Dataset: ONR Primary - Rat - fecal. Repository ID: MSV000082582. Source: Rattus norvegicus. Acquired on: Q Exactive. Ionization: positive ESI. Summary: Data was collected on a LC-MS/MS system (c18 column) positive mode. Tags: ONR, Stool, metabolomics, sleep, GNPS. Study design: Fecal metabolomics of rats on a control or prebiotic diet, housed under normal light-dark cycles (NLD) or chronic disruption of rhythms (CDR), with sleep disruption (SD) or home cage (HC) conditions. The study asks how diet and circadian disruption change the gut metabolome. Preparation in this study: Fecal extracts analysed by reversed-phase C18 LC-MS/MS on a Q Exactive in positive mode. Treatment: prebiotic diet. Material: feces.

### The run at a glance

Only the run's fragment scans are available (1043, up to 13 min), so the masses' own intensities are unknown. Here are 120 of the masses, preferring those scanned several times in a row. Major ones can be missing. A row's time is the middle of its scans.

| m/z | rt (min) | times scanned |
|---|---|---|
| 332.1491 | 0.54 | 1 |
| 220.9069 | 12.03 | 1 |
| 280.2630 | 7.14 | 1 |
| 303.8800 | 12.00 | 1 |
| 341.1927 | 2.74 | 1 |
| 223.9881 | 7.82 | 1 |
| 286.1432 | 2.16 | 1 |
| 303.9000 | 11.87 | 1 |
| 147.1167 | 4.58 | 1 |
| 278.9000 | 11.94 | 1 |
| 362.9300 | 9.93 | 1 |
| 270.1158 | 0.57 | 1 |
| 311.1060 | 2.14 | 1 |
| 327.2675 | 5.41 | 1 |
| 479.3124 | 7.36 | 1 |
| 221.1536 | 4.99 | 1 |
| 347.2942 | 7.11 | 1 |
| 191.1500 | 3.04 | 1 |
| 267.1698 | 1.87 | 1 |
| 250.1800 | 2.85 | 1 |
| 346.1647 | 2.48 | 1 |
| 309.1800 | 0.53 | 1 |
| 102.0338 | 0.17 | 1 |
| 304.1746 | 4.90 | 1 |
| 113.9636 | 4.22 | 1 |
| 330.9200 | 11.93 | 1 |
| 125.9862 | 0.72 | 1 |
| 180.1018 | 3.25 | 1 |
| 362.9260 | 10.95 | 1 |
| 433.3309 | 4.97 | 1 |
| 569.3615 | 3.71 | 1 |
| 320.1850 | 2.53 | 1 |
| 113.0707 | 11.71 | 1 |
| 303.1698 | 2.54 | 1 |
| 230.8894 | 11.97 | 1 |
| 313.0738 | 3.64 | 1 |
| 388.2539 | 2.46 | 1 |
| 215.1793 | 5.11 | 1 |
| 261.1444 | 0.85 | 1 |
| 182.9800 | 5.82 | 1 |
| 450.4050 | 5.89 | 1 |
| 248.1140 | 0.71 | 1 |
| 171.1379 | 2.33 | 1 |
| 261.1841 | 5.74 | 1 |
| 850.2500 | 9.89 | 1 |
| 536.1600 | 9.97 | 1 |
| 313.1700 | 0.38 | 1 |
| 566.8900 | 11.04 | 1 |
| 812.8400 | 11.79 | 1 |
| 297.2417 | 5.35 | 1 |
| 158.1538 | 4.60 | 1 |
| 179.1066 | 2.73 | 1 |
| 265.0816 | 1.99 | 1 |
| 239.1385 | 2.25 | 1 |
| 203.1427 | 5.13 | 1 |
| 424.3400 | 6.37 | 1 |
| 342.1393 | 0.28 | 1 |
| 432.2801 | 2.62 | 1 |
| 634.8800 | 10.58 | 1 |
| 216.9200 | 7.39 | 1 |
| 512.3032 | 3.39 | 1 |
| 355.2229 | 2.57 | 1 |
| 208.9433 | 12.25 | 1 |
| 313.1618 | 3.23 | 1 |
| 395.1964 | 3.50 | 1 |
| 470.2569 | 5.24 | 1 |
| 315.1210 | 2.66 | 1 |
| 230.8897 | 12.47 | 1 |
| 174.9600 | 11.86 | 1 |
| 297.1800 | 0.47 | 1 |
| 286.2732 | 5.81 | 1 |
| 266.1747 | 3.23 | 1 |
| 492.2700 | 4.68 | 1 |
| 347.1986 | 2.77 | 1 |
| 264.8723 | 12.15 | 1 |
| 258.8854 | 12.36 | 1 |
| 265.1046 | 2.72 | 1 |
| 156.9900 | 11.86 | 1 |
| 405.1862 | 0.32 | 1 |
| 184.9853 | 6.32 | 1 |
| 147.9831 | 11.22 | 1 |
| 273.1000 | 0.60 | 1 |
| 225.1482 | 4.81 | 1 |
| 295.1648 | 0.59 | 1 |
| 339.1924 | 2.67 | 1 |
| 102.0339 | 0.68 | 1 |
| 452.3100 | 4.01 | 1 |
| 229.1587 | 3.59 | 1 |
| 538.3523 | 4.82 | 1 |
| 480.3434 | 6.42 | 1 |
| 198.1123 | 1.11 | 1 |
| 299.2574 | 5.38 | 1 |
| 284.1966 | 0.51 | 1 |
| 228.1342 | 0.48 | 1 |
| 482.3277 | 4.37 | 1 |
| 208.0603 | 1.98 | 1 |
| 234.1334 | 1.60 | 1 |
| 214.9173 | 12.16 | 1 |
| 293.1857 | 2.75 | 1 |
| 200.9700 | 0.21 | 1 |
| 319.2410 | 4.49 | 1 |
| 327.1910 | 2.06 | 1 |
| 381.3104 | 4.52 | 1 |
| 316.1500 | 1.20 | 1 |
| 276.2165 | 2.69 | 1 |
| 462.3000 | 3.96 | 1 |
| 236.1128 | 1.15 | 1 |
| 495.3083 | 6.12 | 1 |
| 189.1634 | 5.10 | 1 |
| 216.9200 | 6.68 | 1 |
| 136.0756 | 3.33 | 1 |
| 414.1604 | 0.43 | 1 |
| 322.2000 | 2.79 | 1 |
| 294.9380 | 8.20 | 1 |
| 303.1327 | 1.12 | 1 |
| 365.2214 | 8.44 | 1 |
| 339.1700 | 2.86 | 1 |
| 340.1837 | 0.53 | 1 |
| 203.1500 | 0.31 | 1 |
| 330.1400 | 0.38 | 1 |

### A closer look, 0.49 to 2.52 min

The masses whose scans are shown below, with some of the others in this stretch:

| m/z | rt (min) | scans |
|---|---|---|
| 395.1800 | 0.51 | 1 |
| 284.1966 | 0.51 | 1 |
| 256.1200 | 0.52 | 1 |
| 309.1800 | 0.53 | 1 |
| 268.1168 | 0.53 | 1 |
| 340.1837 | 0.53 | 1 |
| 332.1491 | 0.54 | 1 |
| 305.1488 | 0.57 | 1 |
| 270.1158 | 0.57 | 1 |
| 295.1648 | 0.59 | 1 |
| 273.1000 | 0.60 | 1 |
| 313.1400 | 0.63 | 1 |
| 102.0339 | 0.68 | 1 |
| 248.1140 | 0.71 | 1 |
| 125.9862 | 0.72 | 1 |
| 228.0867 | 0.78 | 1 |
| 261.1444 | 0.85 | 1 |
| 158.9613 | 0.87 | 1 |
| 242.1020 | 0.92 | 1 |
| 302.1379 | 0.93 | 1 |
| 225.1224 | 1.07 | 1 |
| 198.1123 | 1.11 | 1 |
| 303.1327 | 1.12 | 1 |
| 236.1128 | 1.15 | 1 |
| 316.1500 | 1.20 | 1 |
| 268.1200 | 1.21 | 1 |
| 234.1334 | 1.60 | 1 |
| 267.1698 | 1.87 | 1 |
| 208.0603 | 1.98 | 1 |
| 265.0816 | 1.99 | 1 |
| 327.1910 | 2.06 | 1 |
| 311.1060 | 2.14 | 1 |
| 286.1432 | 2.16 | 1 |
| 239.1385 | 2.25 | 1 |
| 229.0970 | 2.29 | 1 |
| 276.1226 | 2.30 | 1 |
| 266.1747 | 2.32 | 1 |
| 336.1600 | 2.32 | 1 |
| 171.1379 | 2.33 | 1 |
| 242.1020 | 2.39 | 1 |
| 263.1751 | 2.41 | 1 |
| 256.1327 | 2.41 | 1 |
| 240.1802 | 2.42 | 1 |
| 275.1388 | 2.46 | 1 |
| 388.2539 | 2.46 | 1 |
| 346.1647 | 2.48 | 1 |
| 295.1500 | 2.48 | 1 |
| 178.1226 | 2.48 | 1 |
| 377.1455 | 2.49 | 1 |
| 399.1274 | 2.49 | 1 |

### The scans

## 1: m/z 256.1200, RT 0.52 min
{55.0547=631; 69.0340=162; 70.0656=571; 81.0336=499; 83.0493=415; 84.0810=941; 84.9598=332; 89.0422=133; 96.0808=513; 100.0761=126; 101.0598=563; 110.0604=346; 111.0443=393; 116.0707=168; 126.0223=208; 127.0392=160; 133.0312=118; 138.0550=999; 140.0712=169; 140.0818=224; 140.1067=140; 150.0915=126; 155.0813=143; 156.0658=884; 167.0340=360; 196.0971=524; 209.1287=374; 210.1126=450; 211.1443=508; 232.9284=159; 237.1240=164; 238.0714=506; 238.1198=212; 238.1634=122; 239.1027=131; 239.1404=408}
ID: Low-mass fragments fit 156.0658 C7H10NO3+, 150.0915 C9H12NO+, 140.1067 C8H14NO+, 140.0818 C6H10N3O+, 140.0712 C7H10NO2+, 127.0392 C6H7O3+, 116.0707 C5H10NO2+, 111.0443 C6H7O2+, 110.0604 C6H8NO+, 101.0598 C5H9O2+, 100.0761 C5H10NO+, 96.0808 C6H10N+, 84.0810 C5H10N+, 83.0493 C5H7O+, 81.0336 C5H5O+, 70.0656 C4H8N+, 69.0340 C4H5O+, 55.0547 C4H7+.

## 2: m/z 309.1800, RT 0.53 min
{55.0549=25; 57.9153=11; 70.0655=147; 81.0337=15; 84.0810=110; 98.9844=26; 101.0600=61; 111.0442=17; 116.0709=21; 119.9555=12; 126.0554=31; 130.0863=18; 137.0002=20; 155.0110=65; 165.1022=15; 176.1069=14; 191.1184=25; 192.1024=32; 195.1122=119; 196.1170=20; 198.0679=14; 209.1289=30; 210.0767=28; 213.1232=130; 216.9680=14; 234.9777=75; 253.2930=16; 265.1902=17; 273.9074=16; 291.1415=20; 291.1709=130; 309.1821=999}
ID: Tentative composition C16H25N2O4+. This scan alone may not settle the call. (p = 0.88).
Annotated peaks: 55.0549 C4H7+; 70.0655 C4H8N+; 81.0337 C5H5O+; 84.0810 C5H10N+; 101.0600 C5H9O2+; 111.0442 C6H7O2+; 116.0709 C5H10NO2+; 126.0554 C6H8NO2+; 130.0863 C6H12NO2+; 165.1022 C9H13N2O+; 176.1069 C11H14NO+; 191.1184 C11H15N2O+; 192.1024 C11H14NO2+; 195.1122 C10H15N2O2+; 209.1289 C11H17N2O2+; 210.0767 C10H12NO4+ loss of C6H13N; 213.1232 C10H17N2O3+ loss of C6H8O; 265.1902 C15H25N2O2+ loss of CO2; 291.1709 C16H23N2O3+ loss of H2O; 309.1821 C16H25N2O4+ precursor

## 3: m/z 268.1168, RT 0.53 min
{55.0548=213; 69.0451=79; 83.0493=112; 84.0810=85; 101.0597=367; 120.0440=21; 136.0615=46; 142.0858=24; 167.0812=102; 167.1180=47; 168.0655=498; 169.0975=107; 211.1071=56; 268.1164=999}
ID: Candidate ion formulas, none certain: C13H18NO5+, score 0.57. If right, neutral C13H17NO5, [M+H]+. Under C13H18NO5+: assigned product ions: 168.0655 C8H10NO3+, 142.0858 C7H12NO2+, 120.0440 C7H6NO+, 101.0597 C5H9O2+, 84.0810 C5H10N+, 83.0493 C5H7O+, 55.0548 C4H7+.

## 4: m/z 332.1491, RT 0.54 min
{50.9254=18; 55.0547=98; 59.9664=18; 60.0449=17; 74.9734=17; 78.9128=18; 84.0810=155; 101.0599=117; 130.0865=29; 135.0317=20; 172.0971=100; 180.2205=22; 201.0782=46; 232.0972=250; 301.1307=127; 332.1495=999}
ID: Tentative composition C18H22NO5+. (p = 0.72).
Annotated peaks: 55.0547 C4H7+; 60.0449 C2H6NO+; 84.0810 C5H10N+; 101.0599 C5H9O2+; 130.0865 C6H12NO2+; 172.0971 C8H14NO3+; 201.0782 C12H11NO2+•; 232.0972 C13H14NO3+; 301.1307 C17H19NO4+•; 332.1495 C18H22NO5+ precursor

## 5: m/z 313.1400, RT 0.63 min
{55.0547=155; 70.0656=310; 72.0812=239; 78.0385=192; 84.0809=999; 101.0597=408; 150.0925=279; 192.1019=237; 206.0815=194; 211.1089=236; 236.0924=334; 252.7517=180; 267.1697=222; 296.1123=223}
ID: Tentative composition C14H21N2O6+. This scan alone may not settle the call. (p = 0.71).
Annotated peaks: 55.0547 C4H7+; 70.0656 C4H8N+; 72.0812 C4H10N+; 84.0809 C5H10N+; 101.0597 C5H9O2+; 192.1019 C11H14NO2+; 206.0815 C11H12NO3+; 236.0924 C12H14NO4+ loss of C2H7NO2; 296.1123 C14H18NO6+ loss of NH3

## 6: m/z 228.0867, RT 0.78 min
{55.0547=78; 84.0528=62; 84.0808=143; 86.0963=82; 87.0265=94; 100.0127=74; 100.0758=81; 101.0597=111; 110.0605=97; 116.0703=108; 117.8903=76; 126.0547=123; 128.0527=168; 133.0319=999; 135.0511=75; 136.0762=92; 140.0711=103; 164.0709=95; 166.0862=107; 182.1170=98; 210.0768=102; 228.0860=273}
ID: Tentative composition C10H14NO5+. Another ion of the same compound would help confirm this.

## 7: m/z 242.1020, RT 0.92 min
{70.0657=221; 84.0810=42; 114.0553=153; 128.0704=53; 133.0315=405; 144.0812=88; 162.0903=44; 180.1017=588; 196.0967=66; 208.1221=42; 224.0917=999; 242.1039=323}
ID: Ion C11H16NO5+, likely [M+H]+ of C11H15NO5; structure open. (p = 0.83). Likely class: Carboxylic acids and derivatives.
Structure candidates for C11H15NO5 [M+H]+, most likely first: 18% O=C(O)CC=CCC(=O)N1CCCC1C(=O)O (in silico); 82% not listed
Annotated peaks: 70.0657 C4H8N+; 84.0810 C5H10N+; 114.0553 C5H8NO2+; 128.0704 C6H10NO2+; 144.0812 C10H10N+; 180.1017 C10H14NO2+ loss of CH2O3; 196.0967 C10H14NO3+ loss of CH2O2; 224.0917 C11H14NO4+ loss of H2O; 242.1039 C11H16NO5+ precursor

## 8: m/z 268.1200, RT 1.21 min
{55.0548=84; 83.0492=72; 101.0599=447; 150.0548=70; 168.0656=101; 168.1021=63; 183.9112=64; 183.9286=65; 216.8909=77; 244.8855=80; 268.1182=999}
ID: Low-mass fragments fit 168.0656 C8H10NO3+, 101.0599 C5H9O2+, 83.0492 C5H7O+, 55.0548 C4H7+. Candidate ion formulas, none certain: C10H22NO5S+, score 0.19.

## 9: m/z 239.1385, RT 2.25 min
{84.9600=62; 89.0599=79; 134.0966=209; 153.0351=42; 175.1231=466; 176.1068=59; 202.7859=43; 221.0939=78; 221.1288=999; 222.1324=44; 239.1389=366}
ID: The ion is C12H19N2O3+. (p = 0.99).
Annotated peaks: 134.0966 C9H12N+; 175.1231 C11H15N2+ loss of CH2O2 + H2O; 176.1068 C11H14NO+ loss of CH5NO2; 221.1288 C12H17N2O2+ loss of H2O; 239.1389 C12H19N2O3+ precursor

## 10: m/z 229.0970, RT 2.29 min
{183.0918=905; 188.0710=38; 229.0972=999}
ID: Tentative composition C13H13N2O2+. (p = 0.76).
Structure candidates for C13H12N2O2 [M+H]+, most likely first: 32% CC1=NC(C(=O)O)Cc2c1[nH]c1ccccc21; 68% not listed
Annotated peaks: 183.0918 C12H11N2+ loss of CH2O2; 188.0710 C11H10NO2+ loss of C2H3N; 229.0972 C13H13N2O2+ precursor

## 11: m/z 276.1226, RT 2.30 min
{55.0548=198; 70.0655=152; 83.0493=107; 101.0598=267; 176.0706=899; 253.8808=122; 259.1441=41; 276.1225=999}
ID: The ion is C15H18NO4+. (p = 0.99).
Annotated peaks: 55.0548 C4H7+; 70.0655 C4H8N+; 83.0493 C5H7O+; 101.0598 C5H9O2+; 176.0706 C10H10NO2+; 276.1225 C15H18NO4+ precursor

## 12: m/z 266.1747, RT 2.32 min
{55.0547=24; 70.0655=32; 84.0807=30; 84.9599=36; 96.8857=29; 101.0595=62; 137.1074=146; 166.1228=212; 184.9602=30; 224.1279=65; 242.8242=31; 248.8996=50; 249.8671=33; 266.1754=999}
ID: The ion is C15H24NO3+. (p = 0.99).
Annotated peaks: 55.0547 C4H7+; 70.0655 C4H8N+; 84.0807 C5H10N+; 101.0595 C5H9O2+; 166.1228 C10H16NO+; 224.1279 C12H18NO3+ loss of C3H6; 266.1754 C15H24NO3+ precursor

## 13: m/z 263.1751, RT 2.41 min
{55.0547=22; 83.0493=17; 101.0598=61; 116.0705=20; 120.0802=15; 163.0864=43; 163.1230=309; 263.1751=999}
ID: The ion is C15H23N2O2+. (p = 0.96).
Annotated peaks: 55.0547 C4H7+; 83.0493 C5H7O+; 101.0598 C5H9O2+; 116.0705 C5H10NO2+; 120.0802 C8H10N+; 163.0864 C9H11N2O+; 163.1230 C10H15N2+; 263.1751 C15H23N2O2+ precursor

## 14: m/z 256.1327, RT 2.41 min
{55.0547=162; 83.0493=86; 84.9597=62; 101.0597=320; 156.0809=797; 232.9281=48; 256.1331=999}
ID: Ion C16H18NO2+, likely [M]+ of C16H18NO2; structure open. (p = 0.95).
Structure candidates for C16H18NO2 [M]+, most likely first: 18% O=C(O)CCCC[n+]1ccc(-c2ccccc2)cc1 (in silico); 3% O=C(O)CCCC[n+]1cccc(-c2ccccc2)c1 (in silico); 79% not listed
Annotated peaks: 55.0547 C4H7+; 83.0493 C5H7O+; 101.0597 C5H9O2+; 156.0809 C11H10N+; 256.1331 C16H18NO2+ precursor

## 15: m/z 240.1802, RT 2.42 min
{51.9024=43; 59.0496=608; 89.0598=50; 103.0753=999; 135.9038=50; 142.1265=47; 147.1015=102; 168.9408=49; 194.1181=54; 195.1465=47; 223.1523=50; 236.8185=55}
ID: Tetraglyme, COCCOCCOCCOCCOC; C10H22O5, [M+NH4]+. No standard was run. (p = 0.97).
Structure candidates for C10H22O5 [M+NH4]+, most likely first: 97% Tetraglyme, COCCOCCOCCOCCOC; 3% not listed
Annotated peaks: 59.0496 C3H7O+; 89.0598 C4H9O2+ (*COCCOC); 103.0753 C5H11O2+ (*CCOCCOC); 147.1015 C7H15O3+ (*CCOCCOCCOC)

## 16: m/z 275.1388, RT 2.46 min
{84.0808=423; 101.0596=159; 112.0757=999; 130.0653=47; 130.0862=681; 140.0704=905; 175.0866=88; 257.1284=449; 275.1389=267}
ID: Ion C15H19N2O3+, likely [M+H]+ of C15H18N2O3; structure open. (p = 0.96).
Structure candidates for C15H18N2O3 [M+H]+, most likely first: 10% O=C(O)CCCCNCC(=O)c1c[nH]c2ccccc12 (in silico); 90% not listed
Annotated peaks: 84.0808 C5H10N+; 101.0596 C5H9O2+; 112.0757 C6H10NO+; 130.0653 C9H8N+; 130.0862 C6H12NO2+; 140.0704 C7H10NO2+; 175.0866 C10H11N2O+; 257.1284 C15H17N2O2+ loss of H2O; 275.1389 C15H19N2O3+ precursor

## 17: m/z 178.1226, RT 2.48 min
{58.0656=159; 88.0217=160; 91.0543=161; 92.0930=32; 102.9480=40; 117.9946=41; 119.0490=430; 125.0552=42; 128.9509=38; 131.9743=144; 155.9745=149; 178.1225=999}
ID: The ion is C11H16NO+. (p = 1.00).
Structure candidates for C11H16NO [M]+, most likely first: 23% trimethyl(phenacyl)azanium, C[N+](C)(C)CC(=O)c1ccccc1; 18% (3-formylphenyl)methyl-trimethylazanium, C[N+](C)(C)Cc1cccc(C=O)c1; 17% (2-formylphenyl)methyl-trimethylazanium, C[N+](C)(C)Cc1ccccc1C=O; 4% (4-formylphenyl)methyl-trimethylazanium, C[N+](C)(C)Cc1ccc(C=O)cc1; 38% not listed
Annotated peaks: 58.0656 C3H8N+; 91.0543 C7H7+ loss of C4H9NO; 119.0490 C8H7O+ loss of C3H9N; 178.1225 C11H16NO+ precursor

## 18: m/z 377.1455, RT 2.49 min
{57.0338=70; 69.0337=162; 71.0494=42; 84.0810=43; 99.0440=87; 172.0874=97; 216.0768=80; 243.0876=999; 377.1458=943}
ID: [M+H]+ of Riboflavin (C17H20N4O6); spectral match. Cc1cc2nc3c(O)nc(=O)nc-3n(CC(O)C(O)C(O)CO)c2cc1C No standard was run, so an isomer is possible. Class: Organoheterocyclic compounds / Pteridines and derivatives.
Annotated peaks: 57.0338 C3H5O+; 69.0337 C4H5O+; 71.0494 C4H7O+; 99.0440 C5H7O2+; 172.0874 C10H10N3+; 216.0768 C11H10N3O2+; 243.0876 C12H11N4O2+ (*n1c2nc(=O)nc(O)c-2nc2cc(C)c(C)cc21); 377.1458 C17H21N4O6+ precursor

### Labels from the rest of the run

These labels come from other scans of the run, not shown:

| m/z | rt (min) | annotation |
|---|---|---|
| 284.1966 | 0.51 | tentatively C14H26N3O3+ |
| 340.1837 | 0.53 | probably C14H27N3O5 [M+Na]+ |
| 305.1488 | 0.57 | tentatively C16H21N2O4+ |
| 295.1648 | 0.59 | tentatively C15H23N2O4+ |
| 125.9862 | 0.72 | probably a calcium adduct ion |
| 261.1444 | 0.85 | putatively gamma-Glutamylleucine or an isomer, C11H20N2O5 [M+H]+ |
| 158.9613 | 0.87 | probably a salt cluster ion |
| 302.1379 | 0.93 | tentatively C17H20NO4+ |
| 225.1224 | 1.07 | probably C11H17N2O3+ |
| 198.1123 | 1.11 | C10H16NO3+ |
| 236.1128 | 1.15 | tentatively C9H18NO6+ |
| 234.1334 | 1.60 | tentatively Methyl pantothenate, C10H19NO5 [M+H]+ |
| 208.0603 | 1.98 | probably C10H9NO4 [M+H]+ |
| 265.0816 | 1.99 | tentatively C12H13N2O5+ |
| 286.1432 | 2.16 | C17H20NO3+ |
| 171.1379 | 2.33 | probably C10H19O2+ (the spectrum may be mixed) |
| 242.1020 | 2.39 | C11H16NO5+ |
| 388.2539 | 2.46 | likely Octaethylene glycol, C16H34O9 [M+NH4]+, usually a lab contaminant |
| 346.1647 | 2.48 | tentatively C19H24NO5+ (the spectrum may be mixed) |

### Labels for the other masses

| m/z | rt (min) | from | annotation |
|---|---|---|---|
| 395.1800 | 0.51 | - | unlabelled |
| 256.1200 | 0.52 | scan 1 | unlabelled |
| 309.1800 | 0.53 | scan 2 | tentatively C16H25N2O4+ |
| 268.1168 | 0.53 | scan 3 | unlabelled |
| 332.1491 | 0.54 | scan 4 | tentatively C18H22NO5+ |
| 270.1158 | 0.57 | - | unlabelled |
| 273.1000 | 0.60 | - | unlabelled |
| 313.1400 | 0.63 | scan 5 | tentatively C14H21N2O6+ |
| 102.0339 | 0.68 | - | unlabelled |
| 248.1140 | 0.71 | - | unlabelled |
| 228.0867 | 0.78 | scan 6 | tentatively C10H14NO5+ |
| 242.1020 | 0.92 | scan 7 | probably C11H15NO5 [M+H]+ |
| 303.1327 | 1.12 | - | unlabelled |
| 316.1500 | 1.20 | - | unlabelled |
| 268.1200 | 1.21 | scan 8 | unlabelled |
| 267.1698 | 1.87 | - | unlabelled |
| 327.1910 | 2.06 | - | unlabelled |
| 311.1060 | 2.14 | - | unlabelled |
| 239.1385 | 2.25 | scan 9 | C12H19N2O3+ |
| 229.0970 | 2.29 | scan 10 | tentatively C13H13N2O2+ |
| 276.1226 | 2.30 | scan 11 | C15H18NO4+ |
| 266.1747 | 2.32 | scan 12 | C15H24NO3+ |
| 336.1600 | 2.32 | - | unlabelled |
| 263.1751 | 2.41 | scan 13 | C15H23N2O2+ |
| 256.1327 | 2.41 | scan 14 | probably C16H18NO2 [M]+ |
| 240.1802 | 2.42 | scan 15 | Tetraglyme, C10H22O5 [M+NH4]+, usually a lab contaminant |
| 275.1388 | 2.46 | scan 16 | probably C15H18N2O3 [M+H]+ |
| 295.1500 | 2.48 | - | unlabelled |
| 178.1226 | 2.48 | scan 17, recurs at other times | C11H16NO+ (perhaps background, or a peak's tail) |
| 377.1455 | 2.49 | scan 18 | putatively Riboflavin, C17H20N4O6 [M+H]+ |
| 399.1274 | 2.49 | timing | probably [M+Na]+ of the molecule that gives 377.1455 (putatively Riboflavin) |

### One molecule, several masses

- At 2.49 min, 2 masses probably come from one molecule, putatively Riboflavin (C17H20N4O6): 377.1455 [M+H]+ and 399.1274 [M+Na]+.